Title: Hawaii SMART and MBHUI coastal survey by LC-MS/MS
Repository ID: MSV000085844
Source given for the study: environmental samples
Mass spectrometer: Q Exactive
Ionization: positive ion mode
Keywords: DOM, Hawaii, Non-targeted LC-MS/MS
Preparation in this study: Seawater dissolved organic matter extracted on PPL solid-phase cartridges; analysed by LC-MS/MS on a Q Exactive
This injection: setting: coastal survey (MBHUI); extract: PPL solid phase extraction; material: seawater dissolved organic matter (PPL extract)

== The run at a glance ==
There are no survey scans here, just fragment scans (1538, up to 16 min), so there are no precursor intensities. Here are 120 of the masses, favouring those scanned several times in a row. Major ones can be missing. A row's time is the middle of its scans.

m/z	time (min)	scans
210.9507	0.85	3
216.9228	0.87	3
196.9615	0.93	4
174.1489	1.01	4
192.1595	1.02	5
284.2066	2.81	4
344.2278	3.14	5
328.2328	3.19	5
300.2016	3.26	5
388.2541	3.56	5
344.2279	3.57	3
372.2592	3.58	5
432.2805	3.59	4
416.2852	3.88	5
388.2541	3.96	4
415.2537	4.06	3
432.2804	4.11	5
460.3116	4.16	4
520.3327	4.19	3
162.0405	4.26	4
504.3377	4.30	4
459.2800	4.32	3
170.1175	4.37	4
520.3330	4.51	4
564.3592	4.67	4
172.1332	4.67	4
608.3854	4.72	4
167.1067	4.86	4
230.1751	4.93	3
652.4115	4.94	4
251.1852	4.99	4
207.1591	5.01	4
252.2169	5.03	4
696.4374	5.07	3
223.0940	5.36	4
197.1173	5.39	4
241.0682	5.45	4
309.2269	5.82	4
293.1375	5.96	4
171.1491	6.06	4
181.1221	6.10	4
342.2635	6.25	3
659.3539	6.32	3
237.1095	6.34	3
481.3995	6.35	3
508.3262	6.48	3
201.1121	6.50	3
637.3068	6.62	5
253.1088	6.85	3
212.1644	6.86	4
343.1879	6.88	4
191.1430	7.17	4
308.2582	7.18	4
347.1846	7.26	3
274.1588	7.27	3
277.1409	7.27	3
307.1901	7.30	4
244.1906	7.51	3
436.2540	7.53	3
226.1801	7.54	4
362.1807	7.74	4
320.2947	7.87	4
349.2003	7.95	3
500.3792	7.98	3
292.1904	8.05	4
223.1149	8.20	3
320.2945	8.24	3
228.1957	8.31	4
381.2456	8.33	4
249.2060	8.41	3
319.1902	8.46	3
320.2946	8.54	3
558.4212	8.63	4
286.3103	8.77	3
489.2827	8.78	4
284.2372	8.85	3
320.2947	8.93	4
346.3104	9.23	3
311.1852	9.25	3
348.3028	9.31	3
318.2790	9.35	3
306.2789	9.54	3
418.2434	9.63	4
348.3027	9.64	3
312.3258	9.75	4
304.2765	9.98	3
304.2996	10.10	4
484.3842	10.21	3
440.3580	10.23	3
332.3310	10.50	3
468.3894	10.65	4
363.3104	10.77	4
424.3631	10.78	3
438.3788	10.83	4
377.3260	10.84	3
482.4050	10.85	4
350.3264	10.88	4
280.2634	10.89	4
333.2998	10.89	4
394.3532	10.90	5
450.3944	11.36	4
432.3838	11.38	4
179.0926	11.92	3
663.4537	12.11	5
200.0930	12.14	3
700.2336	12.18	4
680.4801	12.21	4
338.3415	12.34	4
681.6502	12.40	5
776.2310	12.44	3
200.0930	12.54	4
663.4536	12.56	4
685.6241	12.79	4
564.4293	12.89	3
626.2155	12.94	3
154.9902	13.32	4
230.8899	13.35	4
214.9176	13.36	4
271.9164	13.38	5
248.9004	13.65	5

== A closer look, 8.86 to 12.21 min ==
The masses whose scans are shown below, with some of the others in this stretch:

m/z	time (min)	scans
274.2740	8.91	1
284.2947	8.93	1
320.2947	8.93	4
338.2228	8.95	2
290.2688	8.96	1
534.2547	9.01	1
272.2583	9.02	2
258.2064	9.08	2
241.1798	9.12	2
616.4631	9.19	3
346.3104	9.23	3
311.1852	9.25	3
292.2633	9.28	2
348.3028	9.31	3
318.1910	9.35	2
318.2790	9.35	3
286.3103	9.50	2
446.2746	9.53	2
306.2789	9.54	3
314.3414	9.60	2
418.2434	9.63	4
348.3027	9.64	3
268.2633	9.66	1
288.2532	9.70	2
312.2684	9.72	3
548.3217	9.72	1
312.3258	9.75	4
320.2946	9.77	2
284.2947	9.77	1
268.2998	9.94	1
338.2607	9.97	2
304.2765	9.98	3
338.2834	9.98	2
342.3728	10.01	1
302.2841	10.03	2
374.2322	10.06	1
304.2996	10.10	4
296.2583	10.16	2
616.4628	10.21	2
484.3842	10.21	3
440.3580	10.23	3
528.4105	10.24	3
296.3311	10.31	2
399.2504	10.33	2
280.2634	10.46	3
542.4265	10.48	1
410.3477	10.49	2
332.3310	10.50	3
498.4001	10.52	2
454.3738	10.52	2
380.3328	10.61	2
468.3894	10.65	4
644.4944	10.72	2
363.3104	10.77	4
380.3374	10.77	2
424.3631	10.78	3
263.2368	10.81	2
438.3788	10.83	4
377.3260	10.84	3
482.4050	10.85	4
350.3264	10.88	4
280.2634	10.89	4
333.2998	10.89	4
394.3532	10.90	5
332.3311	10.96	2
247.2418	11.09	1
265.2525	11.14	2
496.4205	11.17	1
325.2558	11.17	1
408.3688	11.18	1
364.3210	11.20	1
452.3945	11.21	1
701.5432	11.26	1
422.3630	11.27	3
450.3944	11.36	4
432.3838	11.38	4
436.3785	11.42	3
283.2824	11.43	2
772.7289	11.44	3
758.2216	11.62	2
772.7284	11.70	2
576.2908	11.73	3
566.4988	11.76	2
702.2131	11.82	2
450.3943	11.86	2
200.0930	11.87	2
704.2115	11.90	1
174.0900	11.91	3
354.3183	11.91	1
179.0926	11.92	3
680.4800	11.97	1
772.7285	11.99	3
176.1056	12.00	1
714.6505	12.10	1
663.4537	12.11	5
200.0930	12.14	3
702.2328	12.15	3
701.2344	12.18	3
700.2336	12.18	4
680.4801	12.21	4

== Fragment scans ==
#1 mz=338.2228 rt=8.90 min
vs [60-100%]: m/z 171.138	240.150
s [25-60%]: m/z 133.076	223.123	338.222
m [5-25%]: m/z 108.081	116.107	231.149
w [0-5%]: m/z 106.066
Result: Ion C21H28N3O+, likely [M+H]+ of C21H27N3O; structure open. Estimated probability 0.97. Class: Benzene and substituted derivatives.
Chance of each structure for C21H27N3O [M+H]+: CCCCCC(=O)NC(=Nc1ccc(C)cc1)Nc1ccc(C)cc1 (in silico) 0.15; other 0.85
Fragment ions: m/z 106.066 C7H8N+; m/z 108.081 C7H10N+; m/z 116.107 C6H14NO+; m/z 133.076 C8H9N2+; m/z 223.123 C15H15N2+ (C6H13NO lost); m/z 231.149 C14H19N2O+ (C7H9N lost); m/z 240.150 C15H18N3+ (C6H10O lost); m/z 338.222 C21H28N3O+ (precursor)

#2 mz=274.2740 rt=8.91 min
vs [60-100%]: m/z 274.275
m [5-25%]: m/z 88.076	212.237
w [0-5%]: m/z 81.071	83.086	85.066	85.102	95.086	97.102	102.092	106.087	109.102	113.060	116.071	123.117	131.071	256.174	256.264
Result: Ion formula C16H36NO2+; adduct and structure open. Estimated probability 1.00. Class: Fatty Acyls.
Fragment ions: m/z 81.071 C6H9+; m/z 83.086 C6H11+; m/z 85.066 C5H9O+; m/z 85.102 C6H13+ (C10H23NO2 lost); m/z 95.086 C7H11+; m/z 97.102 C7H13+; m/z 109.102 C8H13+; m/z 123.117 C9H15+; m/z 212.237 C14H30N+ (C2H6O2 lost); m/z 256.264 C16H34NO+ (H2O lost); m/z 274.275 C16H36NO2+ (precursor)

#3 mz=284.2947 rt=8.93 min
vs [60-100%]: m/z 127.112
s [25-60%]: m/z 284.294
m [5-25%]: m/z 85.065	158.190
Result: Ion formula C18H38NO+; adduct and structure open. Estimated probability 0.99.
Fragment ions: m/z 85.065 C5H9O+ (C13H29N lost); m/z 127.112 C8H15O+ (C10H23N lost); m/z 158.190 C10H24N+ (C8H14O lost); m/z 284.294 C18H38NO+ (precursor)

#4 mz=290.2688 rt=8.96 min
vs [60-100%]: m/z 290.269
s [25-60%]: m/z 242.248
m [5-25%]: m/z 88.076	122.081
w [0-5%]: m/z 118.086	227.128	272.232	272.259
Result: Ion formula C16H36NO3+; adduct and structure open. Estimated probability 0.99. Class: Organonitrogen compounds.
Fragment ions: m/z 88.076 C4H10NO+; m/z 118.086 C5H12NO2+ (C11H24O lost); m/z 122.081 C4H12NO3+ (C12H24 lost); m/z 242.248 C15H32NO+ (CH4O2 lost); m/z 272.259 C16H34NO2+ (H2O lost); m/z 290.269 C16H36NO3+ (precursor)

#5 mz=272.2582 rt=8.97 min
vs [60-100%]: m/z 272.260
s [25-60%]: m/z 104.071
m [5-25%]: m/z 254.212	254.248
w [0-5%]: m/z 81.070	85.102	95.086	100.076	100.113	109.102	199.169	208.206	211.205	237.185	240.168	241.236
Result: Ion C16H34NO2+, likely [M+H]+ of C16H33NO2; structure open. Estimated probability 0.74.
Fragment ions: m/z 81.070 C6H9+; m/z 85.102 C6H13+ (C10H21NO2 lost); m/z 95.086 C7H11+; m/z 100.076 C5H10NO+ (C11H24O lost); m/z 100.113 C6H14N+ (C10H20O2 lost); m/z 104.071 C4H10NO2+ (C12H24 lost); m/z 109.102 C8H13+; m/z 199.169 C12H23O2+ (C4H11N lost); m/z 208.206 C14H26N+; m/z 211.205 C14H27O+ (C2H7NO lost); m/z 254.248 C16H32NO+ (H2O lost); m/z 272.260 C16H34NO2+ (precursor)

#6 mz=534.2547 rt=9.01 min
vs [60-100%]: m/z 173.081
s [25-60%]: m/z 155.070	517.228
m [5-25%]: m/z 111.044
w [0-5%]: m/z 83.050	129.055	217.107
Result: Ion C24H40NO12+, likely [M+NH4]+ of C24H36O12; structure open. Estimated probability 0.93.
Chance of each structure for C24H36O12 [M+NH4]+: O=C1CCCCC(=O)OCCOC(=O)CCCCC(=O)OCCOC(=O)CCCCC(=O)OCCO1 (in silico) 0.22; other 0.78
Fragment ions: m/z 83.050 C5H7O+; m/z 111.044 C6H7O2+; m/z 129.055 C6H9O3+; m/z 155.070 C8H11O3+; m/z 173.081 C8H13O4+; m/z 217.107 C10H17O5+; m/z 517.228 C24H37O12+ (NH3 lost)

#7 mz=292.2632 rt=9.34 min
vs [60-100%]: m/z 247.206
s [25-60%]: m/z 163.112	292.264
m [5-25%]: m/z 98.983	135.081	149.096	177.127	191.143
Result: Ion formula C19H34NO+; adduct and structure open. Estimated probability 1.00. Class: Benzene and substituted derivatives.
Fragment ions: m/z 135.081 C9H11O+ (C10H23N lost); m/z 149.096 C10H13O+ (C9H21N lost); m/z 163.112 C11H15O+ (C8H19N lost); m/z 177.127 C12H17O+ (C7H17N lost); m/z 191.143 C13H19O+ (C6H15N lost); m/z 247.206 C17H27O+ (C2H7N lost); m/z 292.264 C19H34NO+ (precursor)

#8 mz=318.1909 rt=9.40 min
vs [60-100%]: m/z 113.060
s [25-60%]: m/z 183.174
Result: Ion C15H28NO6+, likely [M+NH4]+ of C15H24O6; structure open. Estimated probability 0.93.
Fragment ions: m/z 113.060 C6H9O2+; m/z 183.174 C12H23O+ (C3H5NO5 lost)

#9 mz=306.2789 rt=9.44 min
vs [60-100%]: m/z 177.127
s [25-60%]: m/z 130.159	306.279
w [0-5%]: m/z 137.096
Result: Ion C20H36NO+, likely [M+H]+ of C20H35NO; structure open. Estimated probability 0.78.
Chance of each structure for C20H35NO [M+H]+: 2-tert-butyl-6-[(dibutylamino)methyl]-4-methylphenol, CCCCN(CCCC)Cc1cc(C)cc(C(C)(C)C)c1O 0.34; 2-tert-butyl-4-[(dibutylamino)methyl]-6-methylphenol, CCCCN(CCCC)Cc1cc(C)c(O)c(C(C)(C)C)c1 0.04; other 0.62
Fragment ions: m/z 130.159 C8H20N+ (C12H16O lost); m/z 137.096 C9H13O+ (C11H23N lost); m/z 177.127 C12H17O+ (C8H19N lost); m/z 306.279 C20H36NO+ (precursor)

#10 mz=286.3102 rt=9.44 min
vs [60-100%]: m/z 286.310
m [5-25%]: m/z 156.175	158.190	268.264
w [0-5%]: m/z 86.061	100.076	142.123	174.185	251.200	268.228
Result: Ion formula C18H40NO+; adduct and structure open. Estimated probability 0.99.
Fragment ions: m/z 156.175 C10H22N+ (C8H18O lost); m/z 158.190 C10H24N+ (C8H16O lost); m/z 174.185 C10H24NO+ (C8H16 lost); m/z 286.310 C18H40NO+ (precursor)

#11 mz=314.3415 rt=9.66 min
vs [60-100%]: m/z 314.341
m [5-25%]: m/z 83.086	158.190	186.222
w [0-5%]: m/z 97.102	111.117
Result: Ion formula C20H44NO+; adduct and structure open. Estimated probability 0.99.
Fragment ions: m/z 83.086 C6H11+; m/z 97.102 C7H13+; m/z 111.117 C8H15+; m/z 158.190 C10H24N+ (C10H20O lost); m/z 186.222 C12H28N+ (C8H16O lost); m/z 314.341 C20H44NO+ (precursor)

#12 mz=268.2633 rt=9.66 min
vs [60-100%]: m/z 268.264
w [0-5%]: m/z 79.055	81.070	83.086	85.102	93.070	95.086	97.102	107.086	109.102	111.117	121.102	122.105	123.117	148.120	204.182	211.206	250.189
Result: Best ion formula, uncertain: C17H34NO+. Estimated probability 0.82.
Fragment ions: m/z 79.055 C6H7+; m/z 81.070 C6H9+ (C11H25NO lost); m/z 83.086 C6H11+ (C11H23NO lost); m/z 85.102 C6H13+ (C11H21NO lost); m/z 93.070 C7H9+; m/z 95.086 C7H11+ (C10H23NO lost); m/z 97.102 C7H13+ (C10H21NO lost); m/z 107.086 C8H11+; m/z 109.102 C8H13+ (C9H21NO lost); m/z 111.117 C8H15+ (C9H19NO lost); m/z 121.102 C9H13+; m/z 123.117 C9H15+ (C8H19NO lost); m/z 211.206 C14H27O+ (C3H7N lost); m/z 268.264 C17H34NO+ (precursor)

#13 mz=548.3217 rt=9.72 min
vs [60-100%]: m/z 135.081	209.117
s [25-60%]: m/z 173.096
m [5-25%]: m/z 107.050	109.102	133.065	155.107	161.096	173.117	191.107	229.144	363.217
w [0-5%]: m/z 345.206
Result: Ion C30H46NO8+, likely [M+NH4]+ of C30H42O8; structure open. Estimated probability 0.99. Class: Benzene and substituted derivatives.
Fragment ions: m/z 107.050 C7H7O+; m/z 109.102 C8H13+; m/z 133.065 C9H9O+; m/z 135.081 C9H11O+; m/z 155.107 C9H15O2+; m/z 161.096 C11H13O+; m/z 173.096 C12H13O+; m/z 173.117 C9H17O3+; m/z 191.107 C12H15O2+; m/z 209.117 C12H17O3+; m/z 229.144 C12H21O4+; m/z 363.217 C21H31O5+ (C9H15NO3 lost)

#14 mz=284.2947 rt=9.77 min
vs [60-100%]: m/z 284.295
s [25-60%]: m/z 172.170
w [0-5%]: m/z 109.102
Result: Ion formula C18H38NO+; adduct and structure open. Estimated probability 1.00.
Fragment ions: m/z 109.102 C8H13+; m/z 172.170 C10H22NO+ (C8H16 lost); m/z 284.295 C18H38NO+ (precursor)

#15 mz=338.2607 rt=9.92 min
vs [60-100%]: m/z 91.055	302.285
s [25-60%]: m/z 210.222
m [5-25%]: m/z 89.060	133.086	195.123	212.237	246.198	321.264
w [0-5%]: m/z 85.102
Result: Ion formula C21H37ClN+; adduct and structure open. Estimated probability 1.00. Class: Benzene and substituted derivatives.
Fragment ions: m/z 85.102 C6H13+; m/z 91.055 C7H7+; m/z 210.222 C14H28N+ (C7H9Cl lost); m/z 212.237 C14H30N+ (C7H7Cl lost); m/z 246.198 C14H29ClN+ (C7H8 lost); m/z 302.285 C21H36N+ (HCl lost)

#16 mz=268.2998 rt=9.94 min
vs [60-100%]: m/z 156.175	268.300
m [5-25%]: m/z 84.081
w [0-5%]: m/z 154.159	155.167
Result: Ion formula C18H38N+; adduct and structure open. Estimated probability 1.00.
Fragment ions: m/z 84.081 C5H10N+ (C13H28 lost); m/z 154.159 C10H20N+ (C8H18 lost); m/z 156.175 C10H22N+ (C8H16 lost); m/z 268.300 C18H38N+ (precursor)

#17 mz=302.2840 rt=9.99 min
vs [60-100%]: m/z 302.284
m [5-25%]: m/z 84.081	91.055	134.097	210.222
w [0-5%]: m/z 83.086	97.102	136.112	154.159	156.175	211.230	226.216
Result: Ion formula C21H36N+; adduct and structure open. Estimated probability 1.00.
Fragment ions: m/z 83.086 C6H11+; m/z 84.081 C5H10N+; m/z 91.055 C7H7+; m/z 97.102 C7H13+; m/z 134.097 C9H12N+ (C12H24 lost); m/z 136.112 C9H14N+ (C12H22 lost); m/z 154.159 C10H20N+ (C11H16 lost); m/z 156.175 C10H22N+ (C11H14 lost); m/z 210.222 C14H28N+ (C7H8 lost); m/z 302.284 C21H36N+ (precursor)

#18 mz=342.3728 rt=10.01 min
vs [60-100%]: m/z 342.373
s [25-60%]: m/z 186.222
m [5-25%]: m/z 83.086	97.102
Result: Ion formula C22H48NO+; adduct and structure open. Estimated probability 1.00.
Fragment ions: m/z 83.086 C6H11+; m/z 97.102 C7H13+; m/z 186.222 C12H28N+ (C10H20O lost); m/z 342.373 C22H48NO+ (precursor)

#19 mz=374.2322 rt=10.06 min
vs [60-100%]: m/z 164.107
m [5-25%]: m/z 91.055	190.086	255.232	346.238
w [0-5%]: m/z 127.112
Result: Best ion formula, uncertain: C22H32NO4+. Estimated probability 0.53.
Fragment ions: m/z 91.055 C7H7+; m/z 127.112 C8H15O+; m/z 164.107 C10H14NO+; m/z 190.086 C11H12NO2+ (C11H20O2 lost); m/z 346.238 C21H32NO3+ (CO lost)

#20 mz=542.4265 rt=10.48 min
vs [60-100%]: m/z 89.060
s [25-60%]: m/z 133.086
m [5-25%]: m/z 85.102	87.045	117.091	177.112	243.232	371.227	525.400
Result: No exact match. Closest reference: Polidocanol, CCCCCCCCCCCCOCCOCCOCCOCCOCCOCCOCCOCCOCCO ([M+NH4]+ 600.4681), shifted by -58.0419 (-C3H6O). 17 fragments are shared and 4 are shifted. Ion C27H60NO9+, neutral C27H56O9. The link is tentative.
Fragment ions: m/z 85.102 C6H13+; m/z 87.045 C4H7O2+; m/z 89.060 C4H9O2+; m/z 117.091 C6H13O2+; m/z 133.086 C6H13O3+; m/z 177.112 C8H17O4+; m/z 243.232 C15H31O2+; m/z 525.400 C27H57O9+ (NH3 lost)

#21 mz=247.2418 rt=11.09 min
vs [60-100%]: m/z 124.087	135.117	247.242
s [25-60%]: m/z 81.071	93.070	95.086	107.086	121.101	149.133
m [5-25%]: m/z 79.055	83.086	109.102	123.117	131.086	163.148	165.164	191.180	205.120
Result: Ion formula C18H31+; adduct and structure open. Possibly formed in the source. Estimated probability 1.00.
Fragment ions: m/z 79.055 C6H7+ (C12H24 lost); m/z 81.071 C6H9+ (C12H22 lost); m/z 83.086 C6H11+ (C12H20 lost); m/z 93.070 C7H9+ (C11H22 lost); m/z 95.086 C7H11+ (C11H20 lost); m/z 107.086 C8H11+ (C10H20 lost); m/z 109.102 C8H13+ (C10H18 lost); m/z 121.101 C9H13+ (C9H18 lost); m/z 123.117 C9H15+ (C9H16 lost); m/z 135.117 C10H15+ (C8H16 lost); m/z 149.133 C11H17+ (C7H14 lost); m/z 163.148 C12H19+ (C6H12 lost); m/z 165.164 C12H21+ (C6H10 lost); m/z 191.180 C14H23+ (C4H8 lost); m/z 247.242 C18H31+ (precursor)

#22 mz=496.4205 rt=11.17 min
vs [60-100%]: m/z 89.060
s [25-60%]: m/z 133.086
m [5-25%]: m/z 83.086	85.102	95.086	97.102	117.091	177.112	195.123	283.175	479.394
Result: Tentatively 3,6,9,12,15,18-Hexaoxadotriacontan-1-ol, CCCCCCCCCCCCCCOCCOCCOCCOCCOCCOCCO or a related isomer (C26H54O7, [M+NH4]+). Estimated probability 0.58. Class: Organooxygen compounds.
Fragment ions: m/z 83.086 C6H11+; m/z 85.102 C6H13+; m/z 95.086 C7H11+; m/z 97.102 C7H13+; m/z 117.091 C6H13O2+; m/z 195.123 C8H19O5+; m/z 479.394 C26H55O7+ (NH3 lost)

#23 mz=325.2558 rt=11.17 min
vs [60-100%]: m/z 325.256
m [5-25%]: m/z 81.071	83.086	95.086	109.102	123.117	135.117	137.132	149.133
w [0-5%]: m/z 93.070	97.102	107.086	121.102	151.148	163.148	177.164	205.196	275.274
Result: Best ion formula, uncertain: C20H37OS+. Estimated probability 0.53.
Fragment ions: m/z 81.071 C6H9+; m/z 83.086 C6H11+; m/z 93.070 C7H9+; m/z 95.086 C7H11+; m/z 97.102 C7H13+; m/z 107.086 C8H11+; m/z 109.102 C8H13+; m/z 121.102 C9H13+; m/z 123.117 C9H15+; m/z 135.117 C10H15+ (C10H22OS lost); m/z 137.132 C10H17+ (C10H20OS lost); m/z 149.133 C11H17+ (C9H20OS lost); m/z 151.148 C11H19+ (C9H18OS lost); m/z 163.148 C12H19+ (C8H18OS lost); m/z 177.164 C13H21+ (C7H16OS lost); m/z 205.196 C15H25+ (C5H12OS lost); m/z 275.274 C20H35+ (H2OS lost); m/z 325.256 C20H37OS+ (precursor)

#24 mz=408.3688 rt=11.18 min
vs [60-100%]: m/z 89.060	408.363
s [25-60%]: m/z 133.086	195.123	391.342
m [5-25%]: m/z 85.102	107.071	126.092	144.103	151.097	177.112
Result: Low-mass fragments fit 151.097 C6H15O4+, 144.103 C7H14NO2+, 133.086 C6H13O3+, 126.092 C7H12NO+, 107.071 C4H11O3+, 89.060 C4H9O2+, 85.102 C6H13+. Often a marker: 133.086 (polyethylene glycol unit), 89.060 (polyethylene glycol unit); isomers are possible.

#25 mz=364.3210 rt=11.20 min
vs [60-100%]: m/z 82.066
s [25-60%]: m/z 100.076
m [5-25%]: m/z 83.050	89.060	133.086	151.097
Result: Ion formula C23H42NO2+; adduct and structure open. A better scan would help confirm this. Estimated probability 0.97.
Fragment ions: m/z 82.066 C5H8N+; m/z 83.050 C5H7O+; m/z 100.076 C5H10NO+

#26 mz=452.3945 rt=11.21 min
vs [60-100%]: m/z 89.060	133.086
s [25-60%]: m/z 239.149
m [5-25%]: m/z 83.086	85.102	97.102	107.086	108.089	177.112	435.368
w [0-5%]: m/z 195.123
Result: [M+NH4]+ of C24H50O6; probably CCCCCCCCCCCCCCOCCOCCOCCOCCOCCO or a near isomer. Estimated probability 0.72. Class: Organooxygen compounds.
Fragment ions: m/z 83.086 C6H11+; m/z 85.102 C6H13+; m/z 97.102 C7H13+; m/z 107.086 C8H11+; m/z 195.123 C8H19O5+; m/z 239.149 C10H23O6+; m/z 435.368 C24H51O6+ (NH3 lost)

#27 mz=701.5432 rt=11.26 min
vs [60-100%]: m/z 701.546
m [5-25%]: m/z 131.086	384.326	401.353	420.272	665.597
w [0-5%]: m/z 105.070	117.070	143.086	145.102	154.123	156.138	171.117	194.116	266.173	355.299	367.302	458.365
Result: Best ion formula, uncertain: C40H74N2NaO6+. Estimated probability 0.51.
Fragment ions: m/z 105.070 C8H9+; m/z 117.070 C9H9+; m/z 131.086 C10H11+; m/z 143.086 C11H11+; m/z 145.102 C11H13+; m/z 154.123 C9H16NO+; m/z 156.138 C9H18NO+; m/z 171.117 C13H15+; m/z 194.116 C9H17NNaO2+; m/z 266.173 C13H25NNaO3+; m/z 384.326 C26H42NO+; m/z 401.353 C26H45N2O+; m/z 420.272 C22H39NNaO5+; m/z 458.365 C29H48NO3+; m/z 701.546 C40H74N2NaO6+ (precursor)

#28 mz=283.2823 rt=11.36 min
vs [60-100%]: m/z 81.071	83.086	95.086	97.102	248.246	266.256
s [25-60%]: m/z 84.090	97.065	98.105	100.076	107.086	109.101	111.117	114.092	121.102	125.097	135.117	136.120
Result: A weak lead: FA 18:1 amide, C18H35NO, [M+H]+. What was isolated is the M+1 isotope of that ion. Estimated probability 0.59.

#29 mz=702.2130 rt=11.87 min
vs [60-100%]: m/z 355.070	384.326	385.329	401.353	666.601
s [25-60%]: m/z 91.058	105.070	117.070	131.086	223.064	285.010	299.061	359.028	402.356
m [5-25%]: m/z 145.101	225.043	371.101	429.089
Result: Reads as siloxane background ion. A better scan would help confirm this. Estimated probability 0.93.

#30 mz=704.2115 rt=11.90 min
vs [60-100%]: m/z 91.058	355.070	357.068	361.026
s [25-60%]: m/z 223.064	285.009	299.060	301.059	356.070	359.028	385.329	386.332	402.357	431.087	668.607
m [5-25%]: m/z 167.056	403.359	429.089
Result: No annotation.

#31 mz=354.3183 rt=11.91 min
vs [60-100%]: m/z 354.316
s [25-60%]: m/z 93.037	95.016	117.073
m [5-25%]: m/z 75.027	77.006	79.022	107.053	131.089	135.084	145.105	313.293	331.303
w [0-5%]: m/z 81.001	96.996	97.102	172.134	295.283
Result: Low-mass fragments fit 97.102 C7H13+.

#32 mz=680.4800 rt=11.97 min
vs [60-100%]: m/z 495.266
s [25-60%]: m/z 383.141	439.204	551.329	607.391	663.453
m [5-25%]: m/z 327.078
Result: [M+NH4]+ of C42H63O4P, probably Tris(2,4-di-tert-butylphenyl)phosphate, CC(C)(C)c1ccc(OP(=O)(Oc2ccc(C(C)(C)C)cc2C(C)(C)C)Oc2ccc(C(C)(C)C)cc2C(C)(C)C)c(C(C)(C)C)c1. Estimated probability 0.84. Class: Organic phosphoric acids and derivatives.
Chance of each structure for C42H63O4P [M+NH4]+: Tris(2,4-di-tert-butylphenyl)phosphate, CC(C)(C)c1ccc(OP(=O)(Oc2ccc(C(C)(C)C)cc2C(C)(C)C)Oc2ccc(C(C)(C)C)cc2C(C)(C)C)c(C(C)(C)C)c1 0.84; other 0.16
Fragment ions: m/z 327.078 C18H16O4P+; m/z 383.141 C22H24O4P+; m/z 439.204 C26H32O4P+; m/z 495.266 C30H40O4P+ (C12H27N lost); m/z 551.329 C34H48O4P+ (C8H19N lost); m/z 607.391 C38H56O4P+ (C4H11N lost)

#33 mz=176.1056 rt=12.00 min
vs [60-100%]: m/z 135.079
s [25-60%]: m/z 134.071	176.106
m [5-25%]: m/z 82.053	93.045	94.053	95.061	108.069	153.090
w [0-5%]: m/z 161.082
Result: Low-mass fragments fit 134.071 C7H8N3+.

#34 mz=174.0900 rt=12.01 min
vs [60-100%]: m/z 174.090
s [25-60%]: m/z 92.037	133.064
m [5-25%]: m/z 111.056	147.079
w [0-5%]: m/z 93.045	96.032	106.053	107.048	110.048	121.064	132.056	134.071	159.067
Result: Mass differences fit HCN to 147.079. Low-mass fragments fit 159.067 C8H7N4+, 134.071 C7H8N3+, 132.056 C7H6N3+.

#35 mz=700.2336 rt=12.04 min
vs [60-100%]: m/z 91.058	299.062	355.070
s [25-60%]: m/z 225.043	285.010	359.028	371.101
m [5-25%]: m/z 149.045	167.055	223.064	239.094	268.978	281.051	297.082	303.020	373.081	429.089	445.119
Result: Reads as siloxane background ion. Estimated probability 0.95.

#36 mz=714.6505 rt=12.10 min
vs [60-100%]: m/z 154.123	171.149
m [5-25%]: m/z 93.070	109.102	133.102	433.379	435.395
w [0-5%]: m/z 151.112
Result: Formula candidates: C45H84N3O3+, score 0.49. Low-mass fragments fit 154.123 C9H16NO+, 133.102 C10H13+, 109.102 C8H13+, 93.070 C7H9+.

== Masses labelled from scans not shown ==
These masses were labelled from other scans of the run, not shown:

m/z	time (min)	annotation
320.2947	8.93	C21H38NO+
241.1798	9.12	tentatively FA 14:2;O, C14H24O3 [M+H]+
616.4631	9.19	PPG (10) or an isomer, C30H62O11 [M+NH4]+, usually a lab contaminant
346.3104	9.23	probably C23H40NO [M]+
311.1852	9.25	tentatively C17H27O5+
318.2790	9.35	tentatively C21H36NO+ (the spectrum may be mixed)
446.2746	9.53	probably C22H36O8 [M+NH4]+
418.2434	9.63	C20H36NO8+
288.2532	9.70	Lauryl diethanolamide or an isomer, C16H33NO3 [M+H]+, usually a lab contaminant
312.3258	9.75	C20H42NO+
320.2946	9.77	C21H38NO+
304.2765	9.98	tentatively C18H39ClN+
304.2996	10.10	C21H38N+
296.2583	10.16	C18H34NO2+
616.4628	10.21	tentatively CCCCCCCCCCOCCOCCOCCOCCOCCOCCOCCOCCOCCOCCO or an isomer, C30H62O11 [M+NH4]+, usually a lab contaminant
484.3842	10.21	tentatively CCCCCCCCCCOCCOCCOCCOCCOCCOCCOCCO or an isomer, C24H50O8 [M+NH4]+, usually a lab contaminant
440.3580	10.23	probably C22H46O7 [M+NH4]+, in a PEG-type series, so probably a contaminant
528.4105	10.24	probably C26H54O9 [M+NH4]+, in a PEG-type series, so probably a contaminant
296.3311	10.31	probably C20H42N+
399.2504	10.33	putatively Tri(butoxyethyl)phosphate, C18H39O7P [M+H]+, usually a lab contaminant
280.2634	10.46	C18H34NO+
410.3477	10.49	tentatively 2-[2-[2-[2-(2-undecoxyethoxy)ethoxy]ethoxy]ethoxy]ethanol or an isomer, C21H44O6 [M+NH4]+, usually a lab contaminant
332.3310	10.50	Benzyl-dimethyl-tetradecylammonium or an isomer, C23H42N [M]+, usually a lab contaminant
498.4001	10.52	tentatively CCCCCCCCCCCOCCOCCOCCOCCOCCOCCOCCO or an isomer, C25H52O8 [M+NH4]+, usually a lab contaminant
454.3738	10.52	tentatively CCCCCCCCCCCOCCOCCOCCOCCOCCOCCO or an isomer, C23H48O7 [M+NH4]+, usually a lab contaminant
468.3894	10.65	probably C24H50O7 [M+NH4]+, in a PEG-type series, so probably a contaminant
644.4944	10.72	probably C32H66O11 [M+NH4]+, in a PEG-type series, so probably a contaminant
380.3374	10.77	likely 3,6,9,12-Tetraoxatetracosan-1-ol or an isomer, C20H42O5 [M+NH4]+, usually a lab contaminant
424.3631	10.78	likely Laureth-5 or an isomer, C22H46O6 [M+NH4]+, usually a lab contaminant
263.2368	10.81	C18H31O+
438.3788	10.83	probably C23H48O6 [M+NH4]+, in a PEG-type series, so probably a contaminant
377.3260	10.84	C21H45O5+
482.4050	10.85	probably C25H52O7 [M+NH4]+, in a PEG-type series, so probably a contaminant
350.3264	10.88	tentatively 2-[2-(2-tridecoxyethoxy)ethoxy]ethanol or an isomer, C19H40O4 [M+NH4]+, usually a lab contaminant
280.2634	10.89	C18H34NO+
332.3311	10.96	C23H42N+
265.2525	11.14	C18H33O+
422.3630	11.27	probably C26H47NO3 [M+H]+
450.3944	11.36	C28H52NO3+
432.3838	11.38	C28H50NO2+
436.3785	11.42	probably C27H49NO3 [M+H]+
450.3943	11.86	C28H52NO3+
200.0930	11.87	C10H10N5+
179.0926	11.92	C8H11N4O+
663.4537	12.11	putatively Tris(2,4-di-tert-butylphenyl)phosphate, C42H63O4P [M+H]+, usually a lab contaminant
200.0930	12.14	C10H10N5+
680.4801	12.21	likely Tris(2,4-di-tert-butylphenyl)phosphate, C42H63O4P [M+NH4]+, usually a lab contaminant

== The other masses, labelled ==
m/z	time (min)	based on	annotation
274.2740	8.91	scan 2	C16H36NO2+
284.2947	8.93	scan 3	C18H38NO+
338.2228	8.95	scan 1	probably C21H27N3O [M+H]+
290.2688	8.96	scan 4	C16H36NO3+
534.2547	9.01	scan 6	probably C24H36O12 [M+NH4]+
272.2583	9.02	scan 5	probably C16H33NO2 [M+H]+
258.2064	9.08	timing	probably [M+NH4]+ of the molecule that gives 241.1798 (tentatively FA 14:2;O)
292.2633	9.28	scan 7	C19H34NO+
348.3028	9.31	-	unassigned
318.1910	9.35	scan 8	probably C15H24O6 [M+NH4]+
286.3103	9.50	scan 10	C18H40NO+
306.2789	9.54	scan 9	probably C20H35NO [M+H]+
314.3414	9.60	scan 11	C20H44NO+
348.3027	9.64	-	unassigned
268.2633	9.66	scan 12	tentatively C17H34NO+
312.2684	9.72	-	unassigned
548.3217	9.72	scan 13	probably C30H42O8 [M+NH4]+
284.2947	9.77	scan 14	C18H38NO+
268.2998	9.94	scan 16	C18H38N+
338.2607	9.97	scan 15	C21H37ClN+
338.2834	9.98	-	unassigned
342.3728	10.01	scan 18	C22H48NO+
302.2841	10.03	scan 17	C21H36N+
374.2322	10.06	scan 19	tentatively C22H32NO4+
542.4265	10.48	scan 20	probably C27H56O9 [M+NH4]+, in a PEG-type series, so probably a contaminant
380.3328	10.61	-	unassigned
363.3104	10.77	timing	probably [M+H]+ of the molecule that gives 380.3374 (likely 3,6,9,12-Tetraoxatetracosan-1-ol or an isomer), usually a lab contaminant
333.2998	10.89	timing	probably [M+H]+ of the molecule that gives 350.3264 (tentatively 2-[2-(2-tridecoxyethoxy)ethoxy]ethanol or an isomer), usually a lab contaminant
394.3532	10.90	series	probably an ethoxylated polymer, in a series 44.026 Da apart in neutral mass
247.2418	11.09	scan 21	C18H31+
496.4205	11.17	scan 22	tentatively 3,6,9,12,15,18-Hexaoxadotriacontan-1-ol or an isomer, C26H54O7 [M+NH4]+, usually a lab contaminant
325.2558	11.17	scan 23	tentatively C20H37OS+
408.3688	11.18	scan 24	unassigned
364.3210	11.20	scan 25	probably C23H42NO2+
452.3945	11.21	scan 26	likely CCCCCCCCCCCCCCOCCOCCOCCOCCOCCO or an isomer, C24H50O6 [M+NH4]+, usually a lab contaminant
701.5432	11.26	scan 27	tentatively C40H74N2NaO6+
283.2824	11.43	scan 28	perhaps an isotope peak of C18H36NO+
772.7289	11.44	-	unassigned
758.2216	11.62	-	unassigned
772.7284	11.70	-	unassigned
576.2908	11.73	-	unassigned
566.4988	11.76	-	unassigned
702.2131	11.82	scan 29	probably a siloxane background ion
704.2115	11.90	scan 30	unassigned
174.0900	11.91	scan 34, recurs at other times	unassigned (perhaps background, or a peak's tail)
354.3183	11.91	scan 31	unassigned
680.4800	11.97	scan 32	likely Tris(2,4-di-tert-butylphenyl)phosphate, C42H63O4P [M+NH4]+, usually a lab contaminant
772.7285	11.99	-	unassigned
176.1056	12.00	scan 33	unassigned
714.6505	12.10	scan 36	unassigned
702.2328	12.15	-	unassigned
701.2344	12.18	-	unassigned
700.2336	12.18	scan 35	probably a siloxane background ion

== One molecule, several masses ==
- At 9.12 min, 2 masses probably come from one molecule, tentatively FA 14:2;O (C14H24O3): 241.1798 [M+H]+ and 258.2064 [M+NH4]+.
- At 10.77 min, 2 masses probably come from one molecule, likely 3,6,9,12-Tetraoxatetracosan-1-ol or an isomer (C20H42O5), usually a lab contaminant: 380.3374 [M+NH4]+ and 363.3104 [M+H]+.
- At 10.88 min, 2 masses probably come from one molecule, tentatively 2-[2-(2-tridecoxyethoxy)ethoxy]ethanol or an isomer (C19H40O4), usually a lab contaminant: 350.3264 [M+NH4]+ and 333.2998 [M+H]+.